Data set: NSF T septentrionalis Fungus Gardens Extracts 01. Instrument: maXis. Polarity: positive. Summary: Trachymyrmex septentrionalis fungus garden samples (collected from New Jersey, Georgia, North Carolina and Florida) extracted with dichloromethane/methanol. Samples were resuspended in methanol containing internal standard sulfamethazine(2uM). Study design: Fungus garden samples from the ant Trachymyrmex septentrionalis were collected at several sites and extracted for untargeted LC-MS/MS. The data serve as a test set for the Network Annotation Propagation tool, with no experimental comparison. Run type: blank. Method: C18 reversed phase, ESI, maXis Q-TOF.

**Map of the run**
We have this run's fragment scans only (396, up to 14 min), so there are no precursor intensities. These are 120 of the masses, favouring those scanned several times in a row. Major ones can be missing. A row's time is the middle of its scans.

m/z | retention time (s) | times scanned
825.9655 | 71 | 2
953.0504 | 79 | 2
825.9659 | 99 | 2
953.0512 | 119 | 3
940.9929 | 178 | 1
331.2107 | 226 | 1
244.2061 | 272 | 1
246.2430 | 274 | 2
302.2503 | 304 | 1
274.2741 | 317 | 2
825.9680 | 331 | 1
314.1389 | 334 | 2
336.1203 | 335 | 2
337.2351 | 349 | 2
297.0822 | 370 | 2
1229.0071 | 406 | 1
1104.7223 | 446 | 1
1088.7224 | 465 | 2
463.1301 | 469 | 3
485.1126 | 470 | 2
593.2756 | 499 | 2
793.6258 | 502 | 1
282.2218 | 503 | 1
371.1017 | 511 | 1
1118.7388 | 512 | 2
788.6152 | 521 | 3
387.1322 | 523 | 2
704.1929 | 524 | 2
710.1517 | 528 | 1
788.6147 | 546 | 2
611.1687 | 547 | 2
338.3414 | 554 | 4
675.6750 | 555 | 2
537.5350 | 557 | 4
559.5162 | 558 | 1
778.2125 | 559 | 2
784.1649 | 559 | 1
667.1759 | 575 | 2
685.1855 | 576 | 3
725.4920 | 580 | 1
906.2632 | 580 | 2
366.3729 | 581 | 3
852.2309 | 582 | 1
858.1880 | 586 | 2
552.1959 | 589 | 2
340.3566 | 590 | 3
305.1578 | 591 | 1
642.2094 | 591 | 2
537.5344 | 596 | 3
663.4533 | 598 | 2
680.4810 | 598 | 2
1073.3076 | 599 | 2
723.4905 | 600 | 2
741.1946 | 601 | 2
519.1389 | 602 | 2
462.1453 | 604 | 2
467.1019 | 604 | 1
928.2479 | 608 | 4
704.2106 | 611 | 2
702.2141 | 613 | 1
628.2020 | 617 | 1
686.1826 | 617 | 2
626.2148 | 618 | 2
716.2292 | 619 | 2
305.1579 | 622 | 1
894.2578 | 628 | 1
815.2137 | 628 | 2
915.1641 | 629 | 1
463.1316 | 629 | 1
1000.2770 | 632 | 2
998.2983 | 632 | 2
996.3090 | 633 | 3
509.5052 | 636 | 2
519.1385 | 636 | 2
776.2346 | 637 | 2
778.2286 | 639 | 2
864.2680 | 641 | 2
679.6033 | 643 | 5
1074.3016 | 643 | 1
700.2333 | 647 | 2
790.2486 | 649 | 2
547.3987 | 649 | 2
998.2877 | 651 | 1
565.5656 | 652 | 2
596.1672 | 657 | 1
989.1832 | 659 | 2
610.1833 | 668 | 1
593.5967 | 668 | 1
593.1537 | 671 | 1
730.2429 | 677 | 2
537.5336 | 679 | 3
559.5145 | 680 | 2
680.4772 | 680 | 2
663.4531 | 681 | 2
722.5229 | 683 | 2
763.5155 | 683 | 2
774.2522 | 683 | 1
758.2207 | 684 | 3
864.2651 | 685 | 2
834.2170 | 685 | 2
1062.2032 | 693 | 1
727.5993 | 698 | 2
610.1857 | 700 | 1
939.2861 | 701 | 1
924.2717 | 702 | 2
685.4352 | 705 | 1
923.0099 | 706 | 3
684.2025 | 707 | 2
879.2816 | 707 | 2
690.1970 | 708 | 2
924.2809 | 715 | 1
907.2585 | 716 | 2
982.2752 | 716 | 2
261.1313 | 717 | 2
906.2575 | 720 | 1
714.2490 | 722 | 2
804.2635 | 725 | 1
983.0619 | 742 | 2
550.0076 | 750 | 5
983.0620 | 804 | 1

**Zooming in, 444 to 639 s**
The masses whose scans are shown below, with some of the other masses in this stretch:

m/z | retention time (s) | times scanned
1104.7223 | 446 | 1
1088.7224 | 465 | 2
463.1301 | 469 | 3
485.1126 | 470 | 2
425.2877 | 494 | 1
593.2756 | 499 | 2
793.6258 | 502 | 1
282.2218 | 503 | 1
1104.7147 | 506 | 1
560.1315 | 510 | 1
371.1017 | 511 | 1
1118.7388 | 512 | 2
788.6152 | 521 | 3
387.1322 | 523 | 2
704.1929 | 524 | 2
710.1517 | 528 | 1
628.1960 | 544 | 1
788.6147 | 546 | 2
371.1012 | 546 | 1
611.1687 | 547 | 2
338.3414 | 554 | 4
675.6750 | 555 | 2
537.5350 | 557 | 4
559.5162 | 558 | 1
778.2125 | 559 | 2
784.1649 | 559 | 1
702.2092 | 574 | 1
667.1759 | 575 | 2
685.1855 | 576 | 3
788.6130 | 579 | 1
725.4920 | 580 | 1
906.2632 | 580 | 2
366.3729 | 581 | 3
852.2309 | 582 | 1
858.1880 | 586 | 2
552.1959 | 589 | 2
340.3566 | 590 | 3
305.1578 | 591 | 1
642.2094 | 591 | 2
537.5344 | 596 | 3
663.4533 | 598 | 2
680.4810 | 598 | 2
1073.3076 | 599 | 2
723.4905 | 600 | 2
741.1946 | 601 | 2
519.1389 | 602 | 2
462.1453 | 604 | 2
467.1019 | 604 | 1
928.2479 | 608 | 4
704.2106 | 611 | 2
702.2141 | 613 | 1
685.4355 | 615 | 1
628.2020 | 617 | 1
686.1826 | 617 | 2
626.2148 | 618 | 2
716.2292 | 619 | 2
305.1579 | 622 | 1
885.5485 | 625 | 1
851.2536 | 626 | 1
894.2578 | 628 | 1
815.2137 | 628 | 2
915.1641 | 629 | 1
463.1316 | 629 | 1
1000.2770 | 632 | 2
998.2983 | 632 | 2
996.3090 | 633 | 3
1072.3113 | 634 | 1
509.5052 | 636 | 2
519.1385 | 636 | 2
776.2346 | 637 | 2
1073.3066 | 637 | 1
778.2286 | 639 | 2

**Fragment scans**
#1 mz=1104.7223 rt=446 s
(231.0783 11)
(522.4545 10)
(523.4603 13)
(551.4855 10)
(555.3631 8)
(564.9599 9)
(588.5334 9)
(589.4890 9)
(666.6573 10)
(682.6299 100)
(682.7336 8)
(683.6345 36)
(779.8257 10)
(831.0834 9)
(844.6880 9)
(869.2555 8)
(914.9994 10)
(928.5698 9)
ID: Best ion formula, uncertain: C54H107NO19P+. A better scan would help confirm this.

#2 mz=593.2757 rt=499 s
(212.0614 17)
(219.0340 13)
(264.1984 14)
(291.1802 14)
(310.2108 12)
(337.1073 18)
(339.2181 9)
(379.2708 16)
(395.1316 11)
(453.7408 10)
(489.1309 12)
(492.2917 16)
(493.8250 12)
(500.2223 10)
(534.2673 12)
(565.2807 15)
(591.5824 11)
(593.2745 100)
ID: Best ion formula, uncertain: C35H37N4O5+. A better scan would help confirm this.

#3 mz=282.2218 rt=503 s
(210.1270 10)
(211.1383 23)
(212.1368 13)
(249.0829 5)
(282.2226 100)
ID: Best ion formula, uncertain: C20H28N+.

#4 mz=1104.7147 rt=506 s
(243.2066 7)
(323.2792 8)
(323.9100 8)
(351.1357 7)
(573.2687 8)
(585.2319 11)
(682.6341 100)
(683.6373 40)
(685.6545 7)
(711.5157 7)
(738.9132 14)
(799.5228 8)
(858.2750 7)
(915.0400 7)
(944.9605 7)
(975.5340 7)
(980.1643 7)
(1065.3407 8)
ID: Best ion formula, uncertain: C54H107NO19P+. A better scan would help confirm this.
Candidates for C54H106NO19P [M+H]+, with the chance of each: MIPC-D (C24), CCCCCCCCCCCCCCCCCCCCCC(O)C(O)C(=O)NC(COP(=O)(O)OC1C(O)C(O)C(O)C(O)C1OC1OC(CO)C(O)C(O)C1O)C(O)C(O)CCCCCCCCCCCCCC (13%); other (87%)
Peak assignments: m/z 711.5157 C37H76O10P+; m/z 682.6341 C42H84NO5+; m/z 351.1357 C18H24O5P+

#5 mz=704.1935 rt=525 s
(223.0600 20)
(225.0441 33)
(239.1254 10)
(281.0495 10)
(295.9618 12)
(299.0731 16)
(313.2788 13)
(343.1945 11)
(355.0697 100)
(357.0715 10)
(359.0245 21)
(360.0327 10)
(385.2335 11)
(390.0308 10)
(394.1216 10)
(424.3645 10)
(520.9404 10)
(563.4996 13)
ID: Reads as siloxane background ion. A better scan would help confirm this.

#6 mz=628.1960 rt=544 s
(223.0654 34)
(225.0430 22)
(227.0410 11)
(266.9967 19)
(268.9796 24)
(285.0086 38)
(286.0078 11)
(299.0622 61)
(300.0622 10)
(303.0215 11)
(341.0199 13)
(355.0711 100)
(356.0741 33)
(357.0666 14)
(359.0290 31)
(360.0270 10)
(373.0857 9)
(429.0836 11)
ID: Reads as siloxane background ion.

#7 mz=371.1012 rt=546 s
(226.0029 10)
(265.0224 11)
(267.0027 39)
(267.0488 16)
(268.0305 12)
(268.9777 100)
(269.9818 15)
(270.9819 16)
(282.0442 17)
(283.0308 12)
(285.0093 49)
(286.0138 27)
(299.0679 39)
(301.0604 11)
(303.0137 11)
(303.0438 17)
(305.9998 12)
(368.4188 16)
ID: Reads as siloxane background ion.

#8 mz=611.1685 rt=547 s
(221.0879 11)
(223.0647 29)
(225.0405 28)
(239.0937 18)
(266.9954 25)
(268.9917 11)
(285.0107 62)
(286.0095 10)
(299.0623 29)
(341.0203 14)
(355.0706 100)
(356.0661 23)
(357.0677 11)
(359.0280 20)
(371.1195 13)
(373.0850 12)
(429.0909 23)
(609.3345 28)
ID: Reads as siloxane background ion.

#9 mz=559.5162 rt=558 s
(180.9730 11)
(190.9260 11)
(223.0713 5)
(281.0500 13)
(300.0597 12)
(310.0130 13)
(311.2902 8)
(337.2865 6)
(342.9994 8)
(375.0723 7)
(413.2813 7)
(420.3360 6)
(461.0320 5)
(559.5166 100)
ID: The ion is C34H68N2NaO2+. Another ion of the same compound would help confirm this.

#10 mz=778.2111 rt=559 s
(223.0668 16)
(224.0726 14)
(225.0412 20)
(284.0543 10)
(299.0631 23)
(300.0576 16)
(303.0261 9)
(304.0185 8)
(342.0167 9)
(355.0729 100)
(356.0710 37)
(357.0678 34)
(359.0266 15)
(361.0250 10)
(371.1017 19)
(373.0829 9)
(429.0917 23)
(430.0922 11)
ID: Reads as siloxane background ion. A better scan would help confirm this.

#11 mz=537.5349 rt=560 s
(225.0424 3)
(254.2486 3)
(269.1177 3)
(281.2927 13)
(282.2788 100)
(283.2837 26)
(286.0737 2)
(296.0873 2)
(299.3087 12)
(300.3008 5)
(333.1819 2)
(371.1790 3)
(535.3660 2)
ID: Tentatively N-[2-(hexadecanoylamino)ethyl]hexadecanamide, CCCCCCCCCCCCCCCC(=O)NCCNC(=O)CCCCCCCCCCCCCCC or a related isomer (C34H68N2O2, [M+H]+). Class: Fatty Acyls. A better scan would help confirm this.
Peak assignments: m/z 282.2788 C18H36NO+

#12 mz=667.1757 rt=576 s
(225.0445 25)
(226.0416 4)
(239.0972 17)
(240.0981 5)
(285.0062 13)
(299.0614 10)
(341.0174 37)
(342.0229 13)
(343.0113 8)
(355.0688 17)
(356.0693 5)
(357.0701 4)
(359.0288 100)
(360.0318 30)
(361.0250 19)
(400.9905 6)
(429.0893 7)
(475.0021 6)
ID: Reads as siloxane background ion.

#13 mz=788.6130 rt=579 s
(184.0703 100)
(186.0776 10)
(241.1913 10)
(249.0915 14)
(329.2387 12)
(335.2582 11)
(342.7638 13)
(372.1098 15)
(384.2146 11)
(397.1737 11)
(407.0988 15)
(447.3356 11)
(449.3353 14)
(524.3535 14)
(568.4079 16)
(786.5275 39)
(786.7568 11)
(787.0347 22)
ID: Best ion formula, uncertain: C44H87NO8P+.

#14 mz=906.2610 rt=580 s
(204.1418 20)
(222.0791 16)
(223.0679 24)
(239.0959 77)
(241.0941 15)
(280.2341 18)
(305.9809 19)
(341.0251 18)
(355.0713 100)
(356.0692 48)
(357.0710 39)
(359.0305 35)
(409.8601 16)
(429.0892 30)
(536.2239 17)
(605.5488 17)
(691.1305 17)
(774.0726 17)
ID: Best ion formula, uncertain: C41H48NO22+. A better scan would help confirm this.

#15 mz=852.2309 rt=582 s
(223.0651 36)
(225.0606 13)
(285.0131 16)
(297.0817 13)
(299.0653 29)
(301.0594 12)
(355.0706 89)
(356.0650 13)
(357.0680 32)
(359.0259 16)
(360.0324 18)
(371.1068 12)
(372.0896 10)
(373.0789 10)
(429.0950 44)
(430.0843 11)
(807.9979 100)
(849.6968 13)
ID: Reads as siloxane background ion.

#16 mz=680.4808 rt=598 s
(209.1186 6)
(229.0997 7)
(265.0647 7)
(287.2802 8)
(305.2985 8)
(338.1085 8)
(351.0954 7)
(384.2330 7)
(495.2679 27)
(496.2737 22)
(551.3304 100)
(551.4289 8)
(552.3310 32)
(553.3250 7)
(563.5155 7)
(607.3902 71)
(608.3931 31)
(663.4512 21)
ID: [M+NH4]+ of C42H63O4P, probably Tris(2,4-di-tert-butylphenyl)phosphate, CC(C)(C)c1ccc(OP(=O)(Oc2ccc(C(C)(C)C)cc2C(C)(C)C)Oc2ccc(C(C)(C)C)cc2C(C)(C)C)c(C(C)(C)C)c1. Class: Organic phosphoric acids and derivatives.
Candidates for C42H63O4P [M+NH4]+, with the chance of each: Tris(2,4-di-tert-butylphenyl)phosphate, CC(C)(C)c1ccc(OP(=O)(Oc2ccc(C(C)(C)C)cc2C(C)(C)C)Oc2ccc(C(C)(C)C)cc2C(C)(C)C)c(C(C)(C)C)c1 (73%); other (27%)
Peak assignments: m/z 663.4512 C42H64O4P+ (loss of NH3); m/z 607.3902 C38H56O4P+ (loss of C4H11N); m/z 563.5155 C40H67O+; m/z 551.3304 C34H48O4P+; m/z 496.2737 C30H41O4P+•

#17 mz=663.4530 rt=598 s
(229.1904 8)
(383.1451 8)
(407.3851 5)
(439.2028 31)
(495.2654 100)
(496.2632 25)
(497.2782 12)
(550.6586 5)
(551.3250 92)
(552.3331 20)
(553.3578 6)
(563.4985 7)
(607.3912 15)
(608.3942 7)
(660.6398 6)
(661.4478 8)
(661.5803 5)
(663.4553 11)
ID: Appears at about the same time as scan 16, and together they fit one molecule, C42H63O4P, as [M+NH4]+ there and [M+H]+ here. Tentatively Tris(2,4-di-tert-butylphenyl)phosphate, CC(C)(C)c1ccc(OP(=O)(Oc2ccc(C(C)(C)C)cc2C(C)(C)C)Oc2ccc(C(C)(C)C)cc2C(C)(C)C)c(C(C)(C)C)c1 or a related isomer (C42H63O4P, [M+H]+). A better scan would help confirm this.
Candidates for C42H63O4P [M+H]+, with the chance of each: Tris(2,4-di-tert-butylphenyl)phosphate, CC(C)(C)c1ccc(OP(=O)(Oc2ccc(C(C)(C)C)cc2C(C)(C)C)Oc2ccc(C(C)(C)C)cc2C(C)(C)C)c(C(C)(C)C)c1 (39%); other (61%)
Peak assignments: m/z 663.4553 C42H64O4P+ precursor; m/z 607.3912 C38H56O4P+ (loss of C4H8); m/z 552.3331 C34H49O4P+•; m/z 495.2654 C30H40O4P+; m/z 439.2028 C26H32O4P+

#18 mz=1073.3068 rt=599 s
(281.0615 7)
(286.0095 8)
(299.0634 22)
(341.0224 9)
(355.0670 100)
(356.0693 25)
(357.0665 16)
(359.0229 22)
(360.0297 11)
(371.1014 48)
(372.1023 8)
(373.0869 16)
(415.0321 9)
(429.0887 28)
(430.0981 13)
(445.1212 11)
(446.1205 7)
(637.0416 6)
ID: Reads as siloxane background ion.

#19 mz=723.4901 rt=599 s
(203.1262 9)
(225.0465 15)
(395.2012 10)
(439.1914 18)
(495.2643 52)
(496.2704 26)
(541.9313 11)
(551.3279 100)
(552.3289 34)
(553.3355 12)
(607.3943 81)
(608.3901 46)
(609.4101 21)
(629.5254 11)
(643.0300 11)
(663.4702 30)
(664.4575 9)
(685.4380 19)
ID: Best ion formula, uncertain: C39H73NaO8P+. Another ion of the same compound would help confirm this. Much of the strong signal is not assigned to this ion.

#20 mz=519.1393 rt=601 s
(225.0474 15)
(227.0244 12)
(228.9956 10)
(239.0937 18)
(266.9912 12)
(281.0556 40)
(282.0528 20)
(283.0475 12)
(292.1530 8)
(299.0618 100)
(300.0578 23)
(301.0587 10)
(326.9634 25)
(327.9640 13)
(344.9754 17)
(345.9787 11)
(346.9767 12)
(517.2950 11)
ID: Reads as siloxane background ion. A better scan would help confirm this.

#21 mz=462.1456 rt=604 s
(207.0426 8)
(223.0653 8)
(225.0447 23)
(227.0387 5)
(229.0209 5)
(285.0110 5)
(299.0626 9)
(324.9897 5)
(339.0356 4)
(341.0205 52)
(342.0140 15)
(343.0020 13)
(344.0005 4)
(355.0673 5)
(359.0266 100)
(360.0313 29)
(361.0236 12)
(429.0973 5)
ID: Reads as siloxane background ion.

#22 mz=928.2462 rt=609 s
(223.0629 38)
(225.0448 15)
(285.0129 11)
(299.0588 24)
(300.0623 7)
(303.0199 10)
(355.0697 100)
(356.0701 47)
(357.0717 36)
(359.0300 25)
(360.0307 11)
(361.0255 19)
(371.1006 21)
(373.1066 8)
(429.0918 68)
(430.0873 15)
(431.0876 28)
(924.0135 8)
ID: Reads as siloxane background ion. A better scan would help confirm this.

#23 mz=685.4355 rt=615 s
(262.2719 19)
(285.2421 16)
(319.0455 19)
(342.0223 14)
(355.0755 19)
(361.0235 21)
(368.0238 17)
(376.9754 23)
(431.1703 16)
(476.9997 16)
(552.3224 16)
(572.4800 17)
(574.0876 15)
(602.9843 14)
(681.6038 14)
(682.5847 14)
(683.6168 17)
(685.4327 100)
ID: Best ion formula, uncertain: C42H63NaO4P+. Another ion of the same compound would help confirm this. Much of the strong signal is not assigned to this ion.

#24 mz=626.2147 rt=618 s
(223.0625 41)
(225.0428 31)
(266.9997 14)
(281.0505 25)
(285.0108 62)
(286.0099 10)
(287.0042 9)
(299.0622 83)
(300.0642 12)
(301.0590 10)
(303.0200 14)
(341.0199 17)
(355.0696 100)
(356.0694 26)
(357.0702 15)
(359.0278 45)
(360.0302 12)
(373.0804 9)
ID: No confident formula. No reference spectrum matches. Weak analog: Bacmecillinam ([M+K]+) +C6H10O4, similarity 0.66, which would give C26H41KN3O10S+.

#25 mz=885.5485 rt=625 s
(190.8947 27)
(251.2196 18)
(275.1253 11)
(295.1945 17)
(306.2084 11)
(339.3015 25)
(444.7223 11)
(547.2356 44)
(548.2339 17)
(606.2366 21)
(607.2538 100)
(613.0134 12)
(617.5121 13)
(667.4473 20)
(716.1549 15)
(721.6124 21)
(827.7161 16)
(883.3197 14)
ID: Best ion formula, uncertain: C55H73N4O6+.

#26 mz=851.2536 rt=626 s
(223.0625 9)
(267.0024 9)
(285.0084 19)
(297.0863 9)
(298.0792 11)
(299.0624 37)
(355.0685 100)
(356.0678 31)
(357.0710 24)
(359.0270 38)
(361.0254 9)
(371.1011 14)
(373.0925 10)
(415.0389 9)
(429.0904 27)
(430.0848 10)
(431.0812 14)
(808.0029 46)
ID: Reads as siloxane background ion.

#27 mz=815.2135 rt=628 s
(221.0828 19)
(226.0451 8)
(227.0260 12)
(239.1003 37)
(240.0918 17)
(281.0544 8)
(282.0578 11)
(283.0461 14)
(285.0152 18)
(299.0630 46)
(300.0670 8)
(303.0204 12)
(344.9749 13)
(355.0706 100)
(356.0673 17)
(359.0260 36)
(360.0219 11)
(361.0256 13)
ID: Reads as siloxane background ion. A better scan would help confirm this.

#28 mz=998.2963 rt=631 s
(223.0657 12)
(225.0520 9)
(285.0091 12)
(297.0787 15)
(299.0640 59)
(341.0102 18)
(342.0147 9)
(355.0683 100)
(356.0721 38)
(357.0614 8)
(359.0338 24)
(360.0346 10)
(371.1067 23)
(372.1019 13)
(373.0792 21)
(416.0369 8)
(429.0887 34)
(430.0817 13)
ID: Reads as siloxane background ion.

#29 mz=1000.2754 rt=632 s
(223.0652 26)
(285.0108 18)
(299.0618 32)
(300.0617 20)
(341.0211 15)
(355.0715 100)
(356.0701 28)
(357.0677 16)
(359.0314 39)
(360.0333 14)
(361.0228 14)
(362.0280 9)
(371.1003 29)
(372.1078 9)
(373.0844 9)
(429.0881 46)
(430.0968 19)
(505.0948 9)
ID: Reads as siloxane background ion.

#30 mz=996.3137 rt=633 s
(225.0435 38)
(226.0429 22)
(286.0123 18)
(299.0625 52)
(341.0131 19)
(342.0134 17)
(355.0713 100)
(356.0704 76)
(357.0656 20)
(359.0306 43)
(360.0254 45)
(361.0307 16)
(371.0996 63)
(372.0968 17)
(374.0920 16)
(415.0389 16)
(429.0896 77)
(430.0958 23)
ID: Reads as siloxane background ion.

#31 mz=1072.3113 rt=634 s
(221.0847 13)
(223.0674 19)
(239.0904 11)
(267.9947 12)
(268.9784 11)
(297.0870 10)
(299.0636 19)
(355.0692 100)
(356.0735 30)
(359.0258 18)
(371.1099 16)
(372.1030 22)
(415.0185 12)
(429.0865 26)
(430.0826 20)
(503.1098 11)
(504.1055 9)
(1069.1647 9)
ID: Reads as siloxane background ion. A better scan would help confirm this.

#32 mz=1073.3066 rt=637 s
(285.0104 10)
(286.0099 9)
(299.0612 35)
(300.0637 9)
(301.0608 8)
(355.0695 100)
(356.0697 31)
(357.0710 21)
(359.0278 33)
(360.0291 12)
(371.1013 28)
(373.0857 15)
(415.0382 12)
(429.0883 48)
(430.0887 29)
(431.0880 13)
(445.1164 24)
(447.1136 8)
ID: Reads as siloxane background ion.

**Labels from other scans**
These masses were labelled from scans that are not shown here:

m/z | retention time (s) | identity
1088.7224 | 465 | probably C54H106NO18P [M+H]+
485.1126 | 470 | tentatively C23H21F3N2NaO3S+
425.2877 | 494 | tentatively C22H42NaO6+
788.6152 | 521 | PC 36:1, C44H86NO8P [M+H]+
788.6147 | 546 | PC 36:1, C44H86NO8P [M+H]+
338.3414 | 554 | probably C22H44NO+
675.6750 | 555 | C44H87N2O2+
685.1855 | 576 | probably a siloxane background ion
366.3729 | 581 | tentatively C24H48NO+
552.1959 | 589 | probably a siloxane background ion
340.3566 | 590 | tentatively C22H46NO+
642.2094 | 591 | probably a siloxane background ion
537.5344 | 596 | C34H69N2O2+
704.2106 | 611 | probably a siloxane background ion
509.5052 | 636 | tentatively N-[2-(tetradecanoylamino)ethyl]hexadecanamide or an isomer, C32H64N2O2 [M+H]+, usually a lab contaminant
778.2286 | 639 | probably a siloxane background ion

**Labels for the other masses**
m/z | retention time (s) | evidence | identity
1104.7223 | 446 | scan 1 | tentatively C54H107NO19P+
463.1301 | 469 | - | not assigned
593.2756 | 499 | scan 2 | tentatively C35H37N4O5+
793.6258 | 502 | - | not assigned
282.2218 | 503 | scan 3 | tentatively C20H28N+
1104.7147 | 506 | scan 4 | tentatively C54H107NO19P+
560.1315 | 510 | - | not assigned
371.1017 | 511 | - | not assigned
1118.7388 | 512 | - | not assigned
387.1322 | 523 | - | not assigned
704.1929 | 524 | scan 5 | probably a siloxane background ion
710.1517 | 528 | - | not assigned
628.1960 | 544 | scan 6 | probably a siloxane background ion
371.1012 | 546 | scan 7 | probably a siloxane background ion
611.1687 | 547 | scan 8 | probably a siloxane background ion
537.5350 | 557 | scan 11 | tentatively N-[2-(hexadecanoylamino)ethyl]hexadecanamide or an isomer, C34H68N2O2 [M+H]+, usually a lab contaminant
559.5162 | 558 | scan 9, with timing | probably [M+Na]+ of the molecule that gives 537.5350 (tentatively N-[2-(hexadecanoylamino)ethyl]hexadecanamide or an isomer), usually a lab contaminant
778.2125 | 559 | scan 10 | probably a siloxane background ion
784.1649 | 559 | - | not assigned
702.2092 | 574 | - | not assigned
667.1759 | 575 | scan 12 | probably a siloxane background ion
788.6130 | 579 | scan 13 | tentatively C44H87NO8P+
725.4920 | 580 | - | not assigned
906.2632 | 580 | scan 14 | tentatively C41H48NO22+
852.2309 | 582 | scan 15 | probably a siloxane background ion
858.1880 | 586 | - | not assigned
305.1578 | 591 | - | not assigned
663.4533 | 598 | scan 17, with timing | probably [M+H]+ of the molecule that gives 680.4810 (likely Tris(2,4-di-tert-butylphenyl)phosphate), usually a lab contaminant
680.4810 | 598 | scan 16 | likely Tris(2,4-di-tert-butylphenyl)phosphate, C42H63O4P [M+NH4]+, usually a lab contaminant
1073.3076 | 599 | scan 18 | probably a siloxane background ion
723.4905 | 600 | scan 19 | tentatively C39H73NaO8P+ (the spectrum may be mixed)
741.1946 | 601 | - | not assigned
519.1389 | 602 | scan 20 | probably a siloxane background ion
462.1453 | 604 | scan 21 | probably a siloxane background ion
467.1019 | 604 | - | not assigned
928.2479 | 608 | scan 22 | probably a siloxane background ion
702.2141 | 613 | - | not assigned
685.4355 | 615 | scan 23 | tentatively C42H63NaO4P+ (the spectrum may be mixed)
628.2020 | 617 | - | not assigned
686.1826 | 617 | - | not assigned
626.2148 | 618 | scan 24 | not assigned
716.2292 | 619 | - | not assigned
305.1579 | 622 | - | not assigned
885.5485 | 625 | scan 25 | tentatively C55H73N4O6+
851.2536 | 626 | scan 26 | probably a siloxane background ion
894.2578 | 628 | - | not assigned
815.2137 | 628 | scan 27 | probably a siloxane background ion
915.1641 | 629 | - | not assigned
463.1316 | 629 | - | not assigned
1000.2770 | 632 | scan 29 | probably a siloxane background ion
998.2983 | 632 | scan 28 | probably a siloxane background ion
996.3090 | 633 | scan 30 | probably a siloxane background ion
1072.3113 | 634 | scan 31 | probably a siloxane background ion
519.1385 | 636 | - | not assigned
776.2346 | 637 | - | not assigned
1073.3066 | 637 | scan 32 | probably a siloxane background ion

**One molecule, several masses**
- At 557 s, 2 masses probably come from one molecule, tentatively N-[2-(hexadecanoylamino)ethyl]hexadecanamide or an isomer (C34H68N2O2), usually a lab contaminant: 537.5350 [M+H]+ and 559.5162 [M+Na]+.
- At 598 s, 2 masses probably come from one molecule, likely Tris(2,4-di-tert-butylphenyl)phosphate (C42H63O4P), usually a lab contaminant: 680.4810 [M+NH4]+ and 663.4533 [M+H]+.